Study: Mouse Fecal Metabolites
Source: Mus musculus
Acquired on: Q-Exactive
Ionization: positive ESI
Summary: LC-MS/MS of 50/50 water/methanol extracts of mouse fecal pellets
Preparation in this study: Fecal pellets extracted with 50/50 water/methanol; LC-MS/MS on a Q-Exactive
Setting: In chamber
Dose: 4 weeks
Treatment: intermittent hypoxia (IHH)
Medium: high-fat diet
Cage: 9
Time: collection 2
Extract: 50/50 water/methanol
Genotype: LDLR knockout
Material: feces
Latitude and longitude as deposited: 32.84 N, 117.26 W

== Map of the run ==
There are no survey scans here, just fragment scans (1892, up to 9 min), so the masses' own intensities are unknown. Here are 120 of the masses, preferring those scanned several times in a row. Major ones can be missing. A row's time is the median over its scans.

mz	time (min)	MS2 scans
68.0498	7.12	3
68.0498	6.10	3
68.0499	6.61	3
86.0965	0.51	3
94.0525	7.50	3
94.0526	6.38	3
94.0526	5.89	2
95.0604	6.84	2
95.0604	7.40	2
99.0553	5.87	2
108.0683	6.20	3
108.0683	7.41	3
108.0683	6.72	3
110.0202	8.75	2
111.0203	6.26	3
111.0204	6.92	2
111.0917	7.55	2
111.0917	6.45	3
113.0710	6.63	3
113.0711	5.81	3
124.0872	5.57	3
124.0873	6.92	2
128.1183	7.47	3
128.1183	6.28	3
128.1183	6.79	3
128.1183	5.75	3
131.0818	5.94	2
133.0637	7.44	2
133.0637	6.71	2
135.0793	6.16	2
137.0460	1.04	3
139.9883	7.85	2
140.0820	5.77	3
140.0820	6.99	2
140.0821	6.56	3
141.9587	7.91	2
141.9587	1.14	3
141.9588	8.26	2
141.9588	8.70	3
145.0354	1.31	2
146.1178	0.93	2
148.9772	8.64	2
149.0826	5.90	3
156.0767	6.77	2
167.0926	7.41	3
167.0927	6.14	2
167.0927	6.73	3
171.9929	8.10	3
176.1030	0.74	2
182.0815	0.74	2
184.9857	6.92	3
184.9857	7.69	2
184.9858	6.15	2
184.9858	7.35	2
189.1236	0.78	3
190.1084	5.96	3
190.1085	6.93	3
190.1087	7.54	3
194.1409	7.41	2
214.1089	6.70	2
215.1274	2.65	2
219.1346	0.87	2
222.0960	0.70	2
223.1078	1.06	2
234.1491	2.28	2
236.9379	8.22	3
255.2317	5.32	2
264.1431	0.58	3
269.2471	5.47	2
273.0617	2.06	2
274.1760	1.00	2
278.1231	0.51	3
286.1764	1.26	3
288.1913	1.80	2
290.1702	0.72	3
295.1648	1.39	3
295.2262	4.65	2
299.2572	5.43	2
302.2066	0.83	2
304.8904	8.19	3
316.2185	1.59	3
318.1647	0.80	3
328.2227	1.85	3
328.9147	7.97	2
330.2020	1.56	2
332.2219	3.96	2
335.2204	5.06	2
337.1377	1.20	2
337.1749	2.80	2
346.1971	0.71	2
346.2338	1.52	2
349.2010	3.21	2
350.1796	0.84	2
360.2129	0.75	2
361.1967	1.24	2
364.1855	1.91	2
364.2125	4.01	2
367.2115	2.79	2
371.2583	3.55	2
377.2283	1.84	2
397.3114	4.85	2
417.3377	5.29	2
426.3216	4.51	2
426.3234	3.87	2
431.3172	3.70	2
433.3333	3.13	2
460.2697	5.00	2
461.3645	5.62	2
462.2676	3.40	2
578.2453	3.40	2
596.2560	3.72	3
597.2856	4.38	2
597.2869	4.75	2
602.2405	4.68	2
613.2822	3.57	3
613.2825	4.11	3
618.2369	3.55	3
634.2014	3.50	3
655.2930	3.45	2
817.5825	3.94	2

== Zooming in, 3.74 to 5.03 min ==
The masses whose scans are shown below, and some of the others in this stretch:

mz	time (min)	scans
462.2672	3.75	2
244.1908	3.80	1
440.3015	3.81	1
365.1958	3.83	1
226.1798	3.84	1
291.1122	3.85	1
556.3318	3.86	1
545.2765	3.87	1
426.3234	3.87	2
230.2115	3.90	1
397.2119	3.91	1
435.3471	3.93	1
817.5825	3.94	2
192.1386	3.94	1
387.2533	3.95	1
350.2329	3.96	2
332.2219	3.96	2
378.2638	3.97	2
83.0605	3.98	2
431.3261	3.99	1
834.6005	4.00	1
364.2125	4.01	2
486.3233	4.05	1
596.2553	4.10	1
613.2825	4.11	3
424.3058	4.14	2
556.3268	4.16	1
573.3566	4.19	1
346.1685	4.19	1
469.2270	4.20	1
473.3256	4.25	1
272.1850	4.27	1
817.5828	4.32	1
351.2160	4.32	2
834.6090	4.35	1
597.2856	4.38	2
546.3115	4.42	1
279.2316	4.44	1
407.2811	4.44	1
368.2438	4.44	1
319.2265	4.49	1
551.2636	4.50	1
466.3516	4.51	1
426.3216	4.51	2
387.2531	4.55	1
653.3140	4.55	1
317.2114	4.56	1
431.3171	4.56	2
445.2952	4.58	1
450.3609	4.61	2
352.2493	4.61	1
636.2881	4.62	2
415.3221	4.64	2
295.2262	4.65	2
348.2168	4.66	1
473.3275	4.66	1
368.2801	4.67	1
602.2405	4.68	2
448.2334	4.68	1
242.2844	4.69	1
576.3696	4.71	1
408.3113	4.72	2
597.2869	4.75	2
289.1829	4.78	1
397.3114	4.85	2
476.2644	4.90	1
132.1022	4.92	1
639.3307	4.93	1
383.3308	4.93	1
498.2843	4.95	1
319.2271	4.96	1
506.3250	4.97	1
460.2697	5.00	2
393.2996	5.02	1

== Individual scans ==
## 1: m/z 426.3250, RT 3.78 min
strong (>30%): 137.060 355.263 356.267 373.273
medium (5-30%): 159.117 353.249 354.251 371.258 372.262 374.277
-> By mass alone: 159.117 C12H15+. No confident formula. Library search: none.

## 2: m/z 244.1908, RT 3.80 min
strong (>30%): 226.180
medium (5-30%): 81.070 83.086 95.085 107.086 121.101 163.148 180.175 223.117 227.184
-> Tentatively N-Undecanoylglycine, CCCCCCCCCCC(=O)NCC(=O)O or a related isomer (C13H25NO3, [M+H]+). Likely class: Carboxylic acids and derivatives.
Fragment ions:
- 81.070 C6H9+
- 83.086 C6H11+
- 95.085 C7H11+
- 107.086 C8H11+
- 121.101 C9H13+
- 163.148 C12H19+
- 180.175 C12H22N+
- 226.180 C13H24NO2+

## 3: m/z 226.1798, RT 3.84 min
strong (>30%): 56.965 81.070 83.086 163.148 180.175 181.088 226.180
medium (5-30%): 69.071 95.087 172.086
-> Appears at about the same time as scan 2, and the two masses fit one molecule, C13H25NO3, as [M+H]+ there and [M+H-H2O]+ here. That would make the ion C13H24NO2+.

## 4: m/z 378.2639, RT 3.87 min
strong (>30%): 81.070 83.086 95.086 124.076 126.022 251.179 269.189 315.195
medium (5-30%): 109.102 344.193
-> Tentative composition C22H36NO4+.
Fragment ions:
- 81.070 C6H9+
- 83.086 C6H11+
- 95.086 C7H11+
- 251.179 C19H23+
- 269.189 C19H25O+
- 315.195 C20H27O3+

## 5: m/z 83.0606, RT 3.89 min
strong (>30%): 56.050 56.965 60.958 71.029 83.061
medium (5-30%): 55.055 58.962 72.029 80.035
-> The ion is C4H7N2+. This scan alone may not settle the call. Some main peaks are unassigned, so the spectrum may be mixed.

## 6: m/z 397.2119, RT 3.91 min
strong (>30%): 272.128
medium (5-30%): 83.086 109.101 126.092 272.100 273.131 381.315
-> By mass alone: 109.101 C8H13+, 83.086 C6H11+. Formula candidates: C23H29N2O4+, score 0.31. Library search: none.

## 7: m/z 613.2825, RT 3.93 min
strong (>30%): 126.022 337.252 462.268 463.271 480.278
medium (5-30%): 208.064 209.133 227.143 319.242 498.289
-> Tentatively 3-Sulfocholyltaurine, CC(CCC(=O)NCCS(=O)(=O)O)C1CCC2C3C(O)CC4CC(OS(=O)(=O)O)CCC4(C)C3CC(O)C12C or a related isomer (C26H45NO10S2, [M+NH4]+). Likely class: Steroids and steroid derivatives.
Ranked candidates for C26H45NO10S2 [M+NH4]+:
- 28% 3-Sulfocholyltaurine, CC(CCC(=O)NCCS(=O)(=O)O)C1CCC2C3C(O)CC4CC(OS(=O)(=O)O)CCC4(C)C3CC(O)C12C
- 14% CC(CCC(=O)NCCS(=O)(=O)O)C1CCC2C3C(OS(=O)(=O)O)CC4CC(O)CCC4(C)C3CC(O)C12C
- 3% CC(CCC(=O)NCCS(=O)(=O)O)C1CCC2C3C(O)CC4CC(O)CCC4(C)C3CC(OS(=O)(=O)O)C12C (in silico)
- 55% other
Fragment ions:
- 126.022 C2H8NO3S+
- 208.064 C7H14NO4S+
- 227.143 C16H19O+
- 462.268 C22H40NO9+
- 480.278 C22H42NO10+

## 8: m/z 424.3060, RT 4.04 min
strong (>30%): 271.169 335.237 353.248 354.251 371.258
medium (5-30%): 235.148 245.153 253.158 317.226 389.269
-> [M+NH4]+ of C24H38O5; best candidate, uncertain: 7-Ketodeoxycholic acid, CC(CCC(=O)O)C1CCC2C3C(=O)CC4CC(O)CCC4(C)C3CC(O)C12C. Likely class: Steroids and steroid derivatives.
Ranked candidates for C24H38O5 [M+NH4]+:
- 67% 7-Ketodeoxycholic acid, CC(CCC(=O)O)C1CCC2C3C(=O)CC4CC(O)CCC4(C)C3CC(O)C12C
- 33% other
Fragment ions:
- 335.237 C24H31O+
- 353.248 C24H33O2+
- 371.258 C24H35O3+
- 389.269 C24H37O4+

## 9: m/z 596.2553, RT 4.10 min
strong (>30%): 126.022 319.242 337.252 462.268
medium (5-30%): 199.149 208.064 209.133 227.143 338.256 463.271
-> Comes out with scan 7, and the two masses fit one molecule, C26H45NO10S2, as [M+NH4]+ there and [M+H]+ here. Tentatively 3-Sulfocholyltaurine, CC(CCC(=O)NCCS(=O)(=O)O)C1CCC2C3C(O)CC4CC(OS(=O)(=O)O)CCC4(C)C3CC(O)C12C or a related isomer (C26H45NO10S2, [M+H]+).
Ranked candidates for C26H45NO10S2 [M+H]+:
- 40% 3-Sulfocholyltaurine, CC(CCC(=O)NCCS(=O)(=O)O)C1CCC2C3C(O)CC4CC(OS(=O)(=O)O)CCC4(C)C3CC(O)C12C
- 13% CC(CCC(=O)NCCS(=O)(=O)O)C1CCC2C3C(OS(=O)(=O)O)CC4CC(O)CCC4(C)C3CC(O)C12C
- 6% CC(CCC(=O)NCCS(=O)(=O)O)C1CCC2C3C(OS(=O)(=O)O)C(O)C4CC(O)CCC4(C)C3CCC12C
- 41% other
Fragment ions:
- 126.022 C2H8NO3S+
- 199.149 C15H19+
- 208.064 C7H14NO4S+
- 209.133 C16H17+
- 227.143 C16H19O+
- 319.242 C24H31+
- 337.252 C24H33O+
- 462.268 C22H40NO9+

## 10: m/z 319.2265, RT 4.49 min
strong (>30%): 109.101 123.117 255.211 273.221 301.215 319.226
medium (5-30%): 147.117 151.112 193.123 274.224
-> The ion is C20H31O3+. Likely class: Prenol lipids.
Fragment ions:
- 109.101 C8H13+
- 123.117 C9H15+
- 147.117 C11H15+
- 151.112 C10H15O+
- 193.123 C12H17O2+
- 255.211 C19H27+
- 273.221 C19H29O+
- 301.215 C20H29O2+
- 319.226 C20H31O3+ precursor

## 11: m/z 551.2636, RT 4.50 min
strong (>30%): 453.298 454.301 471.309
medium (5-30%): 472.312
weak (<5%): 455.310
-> Likely formula C27H44O8S ([M+Na]+, ion C27H44NaO8S+). Likely class: Steroids and steroid derivatives.
Fragment ions:
- 453.298 C27H42NaO4+
- 471.309 C27H44NaO5+

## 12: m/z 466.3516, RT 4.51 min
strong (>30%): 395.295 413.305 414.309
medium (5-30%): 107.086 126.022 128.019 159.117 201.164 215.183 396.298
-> Likely formula C27H44O5 ([M+NH4]+, ion C27H48NO5+). Likely class: Steroids and steroid derivatives.
Ranked candidates for C27H44O5 [M+NH4]+:
- 12% CC(CCC(O)C(C)C(=O)O)C1CCC2C3C(O)C=C4CC(O)CCC4(C)C3CCC12C
- 7% 7beta,12alpha-Dihydroxy-3-oxo-5beta-cholestan-26-oic acid, CC(CCCC(C)C1CCC2C3C(O)CC4CC(=O)CCC4(C)C3CC(O)C12C)C(=O)O
- 4% C=CCC1C(O)C2C(CC(O)C3(C)C(C(C)CCC(=O)O)CCC23)C2(C)CCC(O)CC12
- 77% other
Fragment ions:
- 107.086 C8H11+
- 159.117 C12H15+
- 201.164 C15H21+
- 395.295 C27H39O2+
- 413.305 C27H41O3+

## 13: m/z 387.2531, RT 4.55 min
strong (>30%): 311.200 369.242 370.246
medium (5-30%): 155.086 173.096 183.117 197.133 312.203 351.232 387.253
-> The ion is C24H35O4+.
Ranked candidates:
- 30% 12alpha-hydroxy-3-oxochola-4,6-dien-24-oate, CC(CCC(=O)O)C1CCC2C3C=CC4=CC(=O)CCC4(C)C3CC(O)C12C as [M+H]+
- 5% 7alpha,12alpha-dihydroxy-3-oxochol-4-en-24-oate, CC(CCC(=O)O)C1CCC2C3C(O)CC4=CC(=O)CCC4(C)C3CC(O)C12C as [M+H-H2O]+
- 65% other
Fragment ions:
- 155.086 C12H11+
- 173.096 C12H13O+
- 183.117 C14H15+
- 197.133 C15H17+
- 311.200 C21H27O2+
- 351.232 C24H31O2+
- 369.242 C24H33O3+
- 387.253 C24H35O4+ precursor

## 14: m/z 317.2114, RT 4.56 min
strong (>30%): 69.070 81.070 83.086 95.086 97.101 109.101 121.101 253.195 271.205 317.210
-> Tentative composition C20H29O3+.
Fragment ions:
- 69.070 C5H9+
- 81.070 C6H9+
- 83.086 C6H11+
- 95.086 C7H11+
- 97.101 C7H13+
- 109.101 C8H13+
- 121.101 C9H13+
- 253.195 C19H25+
- 271.205 C19H27O+
- 317.210 C20H29O3+ precursor

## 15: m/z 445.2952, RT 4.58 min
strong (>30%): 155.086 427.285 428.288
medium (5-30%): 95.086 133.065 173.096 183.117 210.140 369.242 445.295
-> The ion is C27H41O5+. Likely class: Steroids and steroid derivatives.
Fragment ions:
- 95.086 C7H11+
- 133.065 C9H9O+
- 155.086 C12H11+
- 173.096 C12H13O+
- 183.117 C14H15+
- 210.140 C16H18+•
- 369.242 C24H33O3+
- 427.285 C27H39O4+
- 445.295 C27H41O5+ precursor

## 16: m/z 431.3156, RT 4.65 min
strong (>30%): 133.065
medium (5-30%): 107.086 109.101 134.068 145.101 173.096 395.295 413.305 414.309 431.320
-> Comes out with scan 12, and the two masses fit one molecule, C27H44O5, as [M+NH4]+ there and [M+H-H2O]+ here. That would make the ion C27H43O4+.
Fragment ions:
- 107.086 C8H11+
- 109.101 C8H13+
- 133.065 C9H9O+
- 145.101 C11H13+
- 173.096 C12H13O+
- 395.295 C27H39O2+
- 413.305 C27H41O3+
- 431.320 C27H43O4+ precursor

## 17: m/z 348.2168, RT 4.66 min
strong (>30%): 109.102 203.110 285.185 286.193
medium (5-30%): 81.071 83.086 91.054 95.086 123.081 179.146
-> Likely formula C20H26O4 ([M+NH4]+, ion C20H30NO4+).
Fragment ions:
- 81.071 C6H9+
- 83.086 C6H11+
- 91.054 C7H7+
- 95.086 C7H11+
- 123.081 C8H11O+
- 285.185 C19H25O2+
- 286.193 C19H26O2+•

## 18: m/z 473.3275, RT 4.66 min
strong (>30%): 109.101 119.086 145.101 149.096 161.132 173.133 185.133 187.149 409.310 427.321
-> Level 3: related to the [M+H]+ ion of Platanic acid, CC(=O)C1CCC2(C(=O)O)CCC3(C)C(CCC4C5(C)CCC(O)C(C)(C)C5CCC43C)C12, with +O -H2 (+13.9793 Da). That gives C29H44O5 ([M+H]+). Probably CH2 oxidized to a carbonyl; the site is not known. Treat the relationship as a lead only.
Fragment ions:
- 109.101 C8H13+
- 119.086 C9H11+
- 145.101 C11H13+
- 149.096 C10H13O+
- 161.132 C12H17+
- 173.133 C13H17+
- 185.133 C14H17+
- 187.149 C14H19+
- 409.310 C28H41O2+
- 427.321 C28H43O3+

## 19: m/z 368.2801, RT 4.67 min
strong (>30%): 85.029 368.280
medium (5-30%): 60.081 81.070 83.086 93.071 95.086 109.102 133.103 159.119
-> The ion is C21H38NO4+.
Fragment ions:
- 60.081 C3H10N+
- 81.070 C6H9+
- 83.086 C6H11+
- 85.029 C4H5O2+
- 95.086 C7H11+
- 368.280 C21H38NO4+ precursor

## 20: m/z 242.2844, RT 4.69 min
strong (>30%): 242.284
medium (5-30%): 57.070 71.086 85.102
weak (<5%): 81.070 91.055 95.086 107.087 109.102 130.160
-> The ion is C16H36N+. Likely class: Organonitrogen compounds.
Fragment ions:
- 57.070 C4H9+
- 71.086 C5H11+
- 85.102 C6H13+
- 242.284 C16H36N+ precursor

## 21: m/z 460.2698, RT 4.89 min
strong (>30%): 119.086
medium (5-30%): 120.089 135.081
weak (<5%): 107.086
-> By mass alone: 119.086 C9H11+. No confident formula. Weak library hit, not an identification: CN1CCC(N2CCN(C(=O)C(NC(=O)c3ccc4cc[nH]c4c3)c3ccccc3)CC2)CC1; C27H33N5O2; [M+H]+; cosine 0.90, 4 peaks.

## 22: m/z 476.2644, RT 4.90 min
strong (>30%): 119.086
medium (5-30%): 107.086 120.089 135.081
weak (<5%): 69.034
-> By mass alone: 119.086 C9H11+, 107.086 C8H11+. No confident formula. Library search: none.

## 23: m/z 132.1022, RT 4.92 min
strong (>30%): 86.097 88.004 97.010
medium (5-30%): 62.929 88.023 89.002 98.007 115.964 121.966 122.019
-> Likely formula C6H13NO2 ([M+H]+, ion C6H14NO2+). Some main peaks are unassigned, so the spectrum may be mixed.

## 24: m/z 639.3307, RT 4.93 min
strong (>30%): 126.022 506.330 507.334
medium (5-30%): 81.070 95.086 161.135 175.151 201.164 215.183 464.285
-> Likely formula C29H51NO9S2 ([M+NH4]+, ion C29H55N2O9S2+).
Fragment ions:
- 81.070 C6H9+
- 95.086 C7H11+
- 126.022 C2H8NO3S+
- 175.151 C10H23S+
- 201.164 C15H21+
- 215.183 C13H27S+
- 506.330 C25H48NO9+

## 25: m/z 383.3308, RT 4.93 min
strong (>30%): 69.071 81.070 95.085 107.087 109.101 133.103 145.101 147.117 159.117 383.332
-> By mass alone: 159.117 C12H15+, 147.117 C11H15+, 145.101 C11H13+, 109.101 C8H13+, 95.085 C7H11+, 81.070 C6H9+, 69.071 C5H9+. No confident formula. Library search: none.

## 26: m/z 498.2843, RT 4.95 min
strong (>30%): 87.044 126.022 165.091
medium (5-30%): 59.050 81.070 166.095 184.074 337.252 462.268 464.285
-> Likely formula C26H43NO6S ([M+H]+, ion C26H44NO6S+). Likely class: Prenol lipids.
Ranked candidates for C26H43NO6S [M+H]+:
- 15% Cc1c(C)c2c(c(C)c1O)CCC(C)(CCCC(C)CCCC(C)C(=O)NCCS(=O)(=O)O)O2 (in silico)
- 85% other
Fragment ions:
- 59.050 C3H7O+
- 81.070 C6H9+
- 87.044 C4H7O2+
- 126.022 C2H8NO3S+
- 165.091 C10H13O2+
- 337.252 C24H33O+
- 462.268 C26H40NO4S+

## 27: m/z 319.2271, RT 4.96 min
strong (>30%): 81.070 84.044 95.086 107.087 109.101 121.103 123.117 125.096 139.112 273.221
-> Likely formula C20H30O3 ([M+H]+, ion C20H31O3+).
Fragment ions:
- 81.070 C6H9+
- 95.086 C7H11+
- 109.101 C8H13+
- 123.117 C9H15+
- 125.096 C8H13O+
- 139.112 C9H15O+
- 273.221 C19H29O+

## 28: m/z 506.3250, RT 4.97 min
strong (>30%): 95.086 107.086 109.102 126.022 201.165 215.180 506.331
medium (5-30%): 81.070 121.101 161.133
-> Formula candidates: C25H49NO7P+, score 0.56. If right, neutral C25H48NO7P, [M+H]+. Under C25H49NO7P+: assigned product ions: 215.180 C16H23+, 201.165 C15H21+, 161.133 C12H17+, 121.101 C9H13+, 109.102 C8H13+, 107.086 C8H11+, 95.086 C7H11+, 81.070 C6H9+. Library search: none.

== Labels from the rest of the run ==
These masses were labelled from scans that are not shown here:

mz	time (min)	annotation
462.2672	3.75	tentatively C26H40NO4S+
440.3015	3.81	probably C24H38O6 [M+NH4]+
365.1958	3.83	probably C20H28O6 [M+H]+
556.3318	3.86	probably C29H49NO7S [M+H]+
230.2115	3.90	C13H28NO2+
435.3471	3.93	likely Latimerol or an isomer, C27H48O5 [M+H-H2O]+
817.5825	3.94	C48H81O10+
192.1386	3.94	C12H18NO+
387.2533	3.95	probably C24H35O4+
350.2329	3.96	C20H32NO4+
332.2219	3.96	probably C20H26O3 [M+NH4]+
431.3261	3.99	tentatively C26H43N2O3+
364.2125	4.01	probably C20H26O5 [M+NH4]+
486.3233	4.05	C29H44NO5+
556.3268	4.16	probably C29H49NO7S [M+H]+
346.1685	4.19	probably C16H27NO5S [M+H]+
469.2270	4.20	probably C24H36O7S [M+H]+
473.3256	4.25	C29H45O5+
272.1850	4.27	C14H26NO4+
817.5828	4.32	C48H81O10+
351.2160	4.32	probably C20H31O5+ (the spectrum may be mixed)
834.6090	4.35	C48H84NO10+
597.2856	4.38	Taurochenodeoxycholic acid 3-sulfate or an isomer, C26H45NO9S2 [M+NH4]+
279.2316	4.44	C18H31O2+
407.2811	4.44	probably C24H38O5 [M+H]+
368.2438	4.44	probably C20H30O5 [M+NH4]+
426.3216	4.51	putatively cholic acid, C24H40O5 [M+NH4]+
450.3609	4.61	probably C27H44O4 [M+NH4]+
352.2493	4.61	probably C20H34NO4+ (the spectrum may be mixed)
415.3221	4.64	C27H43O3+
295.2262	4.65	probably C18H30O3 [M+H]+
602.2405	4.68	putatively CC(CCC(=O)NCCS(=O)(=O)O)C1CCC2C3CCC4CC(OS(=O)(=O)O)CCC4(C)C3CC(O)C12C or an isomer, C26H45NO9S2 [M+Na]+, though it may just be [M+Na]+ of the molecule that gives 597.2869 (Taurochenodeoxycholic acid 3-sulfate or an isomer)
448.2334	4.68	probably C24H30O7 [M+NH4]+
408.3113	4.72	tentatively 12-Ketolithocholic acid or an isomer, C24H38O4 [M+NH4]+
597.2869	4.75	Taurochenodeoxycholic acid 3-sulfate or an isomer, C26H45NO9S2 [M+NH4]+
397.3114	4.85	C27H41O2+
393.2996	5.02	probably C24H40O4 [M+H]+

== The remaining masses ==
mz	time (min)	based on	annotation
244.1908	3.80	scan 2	tentatively N-Undecanoylglycine or an isomer, C13H25NO3 [M+H]+
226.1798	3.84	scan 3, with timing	probably [M+H-H2O]+ of the molecule that gives 244.1908 (tentatively N-Undecanoylglycine or an isomer)
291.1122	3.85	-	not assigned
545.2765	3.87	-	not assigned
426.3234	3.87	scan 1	not assigned
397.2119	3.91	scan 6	not assigned
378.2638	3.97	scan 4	tentatively C22H36NO4+
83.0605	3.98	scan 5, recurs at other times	probably C4H7N2+ (the spectrum may be mixed) (perhaps background, or a peak's tail)
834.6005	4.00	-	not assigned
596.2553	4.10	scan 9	tentatively 3-Sulfocholyltaurine or an isomer, C26H45NO10S2 [M+H]+
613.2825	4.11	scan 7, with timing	probably [M+NH4]+ of the molecule that gives 596.2553 (tentatively 3-Sulfocholyltaurine or an isomer)
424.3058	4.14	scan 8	tentatively 7-Ketodeoxycholic acid, C24H38O5 [M+NH4]+
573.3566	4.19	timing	probably [M+NH4]+ of the molecule that gives 556.3268 (C29H49NO7S)
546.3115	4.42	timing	probably [M+NH4]+ of the molecule that gives 551.2636 (C27H44O8S)
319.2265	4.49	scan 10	C20H31O3+
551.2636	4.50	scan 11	probably C27H44O8S [M+Na]+
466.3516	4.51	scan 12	probably C27H44O5 [M+NH4]+
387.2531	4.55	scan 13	C24H35O4+
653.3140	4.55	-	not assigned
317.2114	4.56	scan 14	tentatively C20H29O3+
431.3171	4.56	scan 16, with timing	probably [M+H-H2O]+ of the molecule that gives 466.3516 (C27H44O5)
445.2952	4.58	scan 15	C27H41O5+
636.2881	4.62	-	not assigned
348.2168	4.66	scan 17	probably C20H26O4 [M+NH4]+
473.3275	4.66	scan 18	probably C29H44O5 [M+H]+
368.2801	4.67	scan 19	C21H38NO4+
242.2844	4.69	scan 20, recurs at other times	C16H36N+ (perhaps background, or a peak's tail)
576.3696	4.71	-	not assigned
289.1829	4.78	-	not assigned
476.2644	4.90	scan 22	not assigned
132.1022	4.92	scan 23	probably C6H13NO2 [M+H]+ (the spectrum may be mixed)
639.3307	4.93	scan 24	probably C29H51NO9S2 [M+NH4]+
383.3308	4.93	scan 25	not assigned
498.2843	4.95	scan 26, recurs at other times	probably C26H43NO6S [M+H]+ (perhaps background, or a peak's tail)
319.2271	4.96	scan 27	probably C20H30O3 [M+H]+
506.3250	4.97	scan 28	not assigned
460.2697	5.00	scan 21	not assigned

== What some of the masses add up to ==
- At 3.80 min, 2 masses probably come from one molecule, tentatively N-Undecanoylglycine or an isomer (C13H25NO3): 244.1908 [M+H]+ and 226.1798 [M+H-H2O]+.
- At 4.10 min, 2 masses probably come from one molecule, tentatively 3-Sulfocholyltaurine or an isomer (C26H45NO10S2): 596.2553 [M+H]+ and 613.2825 [M+NH4]+.
- At 4.16 min, 2 masses probably come from one molecule, C29H49NO7S: 556.3268 [M+H]+ and 573.3566 [M+NH4]+.
- At 4.50 min, 2 masses probably come from one molecule, C27H44O8S: 551.2636 [M+Na]+ and 546.3115 [M+NH4]+.
- At 4.51 min, 2 masses probably come from one molecule, C27H44O5: 466.3516 [M+NH4]+ and 431.3171 [M+H-H2O]+.